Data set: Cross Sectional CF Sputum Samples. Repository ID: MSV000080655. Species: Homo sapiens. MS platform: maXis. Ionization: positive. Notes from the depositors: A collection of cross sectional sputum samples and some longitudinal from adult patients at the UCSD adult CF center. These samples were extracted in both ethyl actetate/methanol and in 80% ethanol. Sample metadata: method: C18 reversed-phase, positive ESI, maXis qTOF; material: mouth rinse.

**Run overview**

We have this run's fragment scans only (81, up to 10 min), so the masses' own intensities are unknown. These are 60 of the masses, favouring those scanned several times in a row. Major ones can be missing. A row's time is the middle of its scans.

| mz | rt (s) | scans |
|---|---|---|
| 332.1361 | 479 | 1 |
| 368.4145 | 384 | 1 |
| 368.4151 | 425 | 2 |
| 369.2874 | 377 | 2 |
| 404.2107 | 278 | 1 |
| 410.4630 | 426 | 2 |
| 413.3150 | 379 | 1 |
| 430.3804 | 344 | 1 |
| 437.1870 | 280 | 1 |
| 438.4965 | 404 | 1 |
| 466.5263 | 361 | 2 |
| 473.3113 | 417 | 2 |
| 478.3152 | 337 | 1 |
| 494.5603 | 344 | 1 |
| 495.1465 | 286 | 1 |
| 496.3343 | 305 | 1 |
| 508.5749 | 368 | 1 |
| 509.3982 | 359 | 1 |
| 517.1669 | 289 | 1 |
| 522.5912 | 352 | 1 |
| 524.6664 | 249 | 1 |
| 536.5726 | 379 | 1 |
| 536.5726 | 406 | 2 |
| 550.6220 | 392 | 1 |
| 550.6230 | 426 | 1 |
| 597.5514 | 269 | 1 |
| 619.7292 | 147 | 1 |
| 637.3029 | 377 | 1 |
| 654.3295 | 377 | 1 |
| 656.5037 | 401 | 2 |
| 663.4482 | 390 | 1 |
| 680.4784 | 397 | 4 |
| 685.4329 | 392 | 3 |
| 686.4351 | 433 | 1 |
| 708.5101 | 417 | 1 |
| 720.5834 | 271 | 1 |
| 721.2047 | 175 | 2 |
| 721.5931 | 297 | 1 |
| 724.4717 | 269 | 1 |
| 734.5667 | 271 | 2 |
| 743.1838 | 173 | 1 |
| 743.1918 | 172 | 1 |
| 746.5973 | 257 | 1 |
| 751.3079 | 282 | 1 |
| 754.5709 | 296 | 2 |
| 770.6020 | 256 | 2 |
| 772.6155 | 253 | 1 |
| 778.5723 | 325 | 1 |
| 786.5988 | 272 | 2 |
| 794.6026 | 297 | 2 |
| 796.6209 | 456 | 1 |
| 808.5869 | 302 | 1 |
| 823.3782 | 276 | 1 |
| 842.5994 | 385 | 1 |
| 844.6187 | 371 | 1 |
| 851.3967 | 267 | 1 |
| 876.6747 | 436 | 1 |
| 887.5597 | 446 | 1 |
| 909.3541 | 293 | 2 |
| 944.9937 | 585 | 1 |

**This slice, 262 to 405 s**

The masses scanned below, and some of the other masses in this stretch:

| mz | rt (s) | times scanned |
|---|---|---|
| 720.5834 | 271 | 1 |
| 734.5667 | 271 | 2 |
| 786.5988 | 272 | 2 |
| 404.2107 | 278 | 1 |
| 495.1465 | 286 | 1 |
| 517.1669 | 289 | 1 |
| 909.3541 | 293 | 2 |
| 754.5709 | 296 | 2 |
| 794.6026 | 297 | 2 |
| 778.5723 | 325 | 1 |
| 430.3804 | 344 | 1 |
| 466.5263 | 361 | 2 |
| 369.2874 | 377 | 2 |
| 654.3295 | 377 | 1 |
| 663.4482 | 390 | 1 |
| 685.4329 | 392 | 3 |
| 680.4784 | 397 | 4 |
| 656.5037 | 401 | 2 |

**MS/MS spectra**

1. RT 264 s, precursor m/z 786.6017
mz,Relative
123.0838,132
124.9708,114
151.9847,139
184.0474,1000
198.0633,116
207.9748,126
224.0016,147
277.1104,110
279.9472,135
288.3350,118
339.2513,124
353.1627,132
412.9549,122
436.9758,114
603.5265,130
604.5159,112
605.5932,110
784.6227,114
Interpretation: Best ion formula, uncertain: C44H85NO8P+. Some main peaks are unassigned, so the spectrum may be mixed.

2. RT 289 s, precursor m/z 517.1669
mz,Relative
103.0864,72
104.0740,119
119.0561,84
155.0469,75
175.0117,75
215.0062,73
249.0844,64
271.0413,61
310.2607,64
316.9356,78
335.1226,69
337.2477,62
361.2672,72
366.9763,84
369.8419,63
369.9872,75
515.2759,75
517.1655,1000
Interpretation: By mass alone: 103.0864 C4H11N2O+.

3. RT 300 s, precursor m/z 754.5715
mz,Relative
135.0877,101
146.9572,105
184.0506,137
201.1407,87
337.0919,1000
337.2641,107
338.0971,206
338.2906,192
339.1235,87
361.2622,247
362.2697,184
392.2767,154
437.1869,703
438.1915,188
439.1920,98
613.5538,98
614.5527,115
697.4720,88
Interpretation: Best ion formula, uncertain: C43H81NO7P+.

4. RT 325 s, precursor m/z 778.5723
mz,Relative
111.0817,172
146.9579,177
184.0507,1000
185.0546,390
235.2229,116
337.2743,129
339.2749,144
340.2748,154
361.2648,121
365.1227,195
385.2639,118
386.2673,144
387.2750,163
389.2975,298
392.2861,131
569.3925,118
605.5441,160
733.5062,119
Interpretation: Best ion formula, uncertain: C45H81NO7P+.
Peaks: 337.2743 C21H37O3+; 569.3925 C32H58O6P+

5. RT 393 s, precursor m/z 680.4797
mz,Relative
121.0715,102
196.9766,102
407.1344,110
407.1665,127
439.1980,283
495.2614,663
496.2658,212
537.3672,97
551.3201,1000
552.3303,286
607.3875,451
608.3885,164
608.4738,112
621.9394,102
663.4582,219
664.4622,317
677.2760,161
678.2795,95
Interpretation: Best ion formula, uncertain: C42H67NO4P+. A better scan would help confirm this.

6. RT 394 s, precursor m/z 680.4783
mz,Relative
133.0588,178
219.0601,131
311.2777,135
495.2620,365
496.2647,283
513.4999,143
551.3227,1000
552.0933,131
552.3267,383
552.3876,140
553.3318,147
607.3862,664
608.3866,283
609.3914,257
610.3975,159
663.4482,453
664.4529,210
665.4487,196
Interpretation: Best ion formula, uncertain: C42H67NO4P+. A better scan would help confirm this.

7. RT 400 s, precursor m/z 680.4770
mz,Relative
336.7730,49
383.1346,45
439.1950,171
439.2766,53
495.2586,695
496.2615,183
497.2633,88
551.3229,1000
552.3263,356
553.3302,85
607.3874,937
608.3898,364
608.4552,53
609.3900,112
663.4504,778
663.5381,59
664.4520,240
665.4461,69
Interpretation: Best ion formula, uncertain: C42H67NO4P+. Class: Organic phosphoric acids and derivatives.
Peaks: 607.3874 C38H56O4P+ (loss of C4H11N); 663.4504 C42H64O4P+ (loss of NH3)

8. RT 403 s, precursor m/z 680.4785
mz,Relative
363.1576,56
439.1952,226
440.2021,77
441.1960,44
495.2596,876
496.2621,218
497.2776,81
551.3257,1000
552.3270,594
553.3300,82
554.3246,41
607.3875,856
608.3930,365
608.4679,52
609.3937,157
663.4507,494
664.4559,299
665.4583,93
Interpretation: Best ion formula, uncertain: C42H67NO4P+. Class: Organic phosphoric acids and derivatives.
Peaks: 551.3257 C34H48O4P+; 552.3270 C33H47NO4P+; 607.3875 C38H56O4P+ (loss of C4H11N); 663.4507 C42H64O4P+ (loss of NH3)

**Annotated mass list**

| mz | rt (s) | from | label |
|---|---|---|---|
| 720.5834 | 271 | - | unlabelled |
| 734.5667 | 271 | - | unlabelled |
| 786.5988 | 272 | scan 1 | tentatively C44H85NO8P+ (the spectrum may be mixed) |
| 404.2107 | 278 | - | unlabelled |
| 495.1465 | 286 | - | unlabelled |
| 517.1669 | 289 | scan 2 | unlabelled |
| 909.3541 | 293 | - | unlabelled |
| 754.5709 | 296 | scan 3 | tentatively C43H81NO7P+ |
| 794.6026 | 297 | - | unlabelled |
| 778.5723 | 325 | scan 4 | tentatively C45H81NO7P+ |
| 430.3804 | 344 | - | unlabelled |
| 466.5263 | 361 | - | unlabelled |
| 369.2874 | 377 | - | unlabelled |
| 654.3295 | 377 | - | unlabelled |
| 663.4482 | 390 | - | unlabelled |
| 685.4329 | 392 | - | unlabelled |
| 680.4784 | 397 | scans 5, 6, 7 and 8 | tentatively C42H67NO4P+ |
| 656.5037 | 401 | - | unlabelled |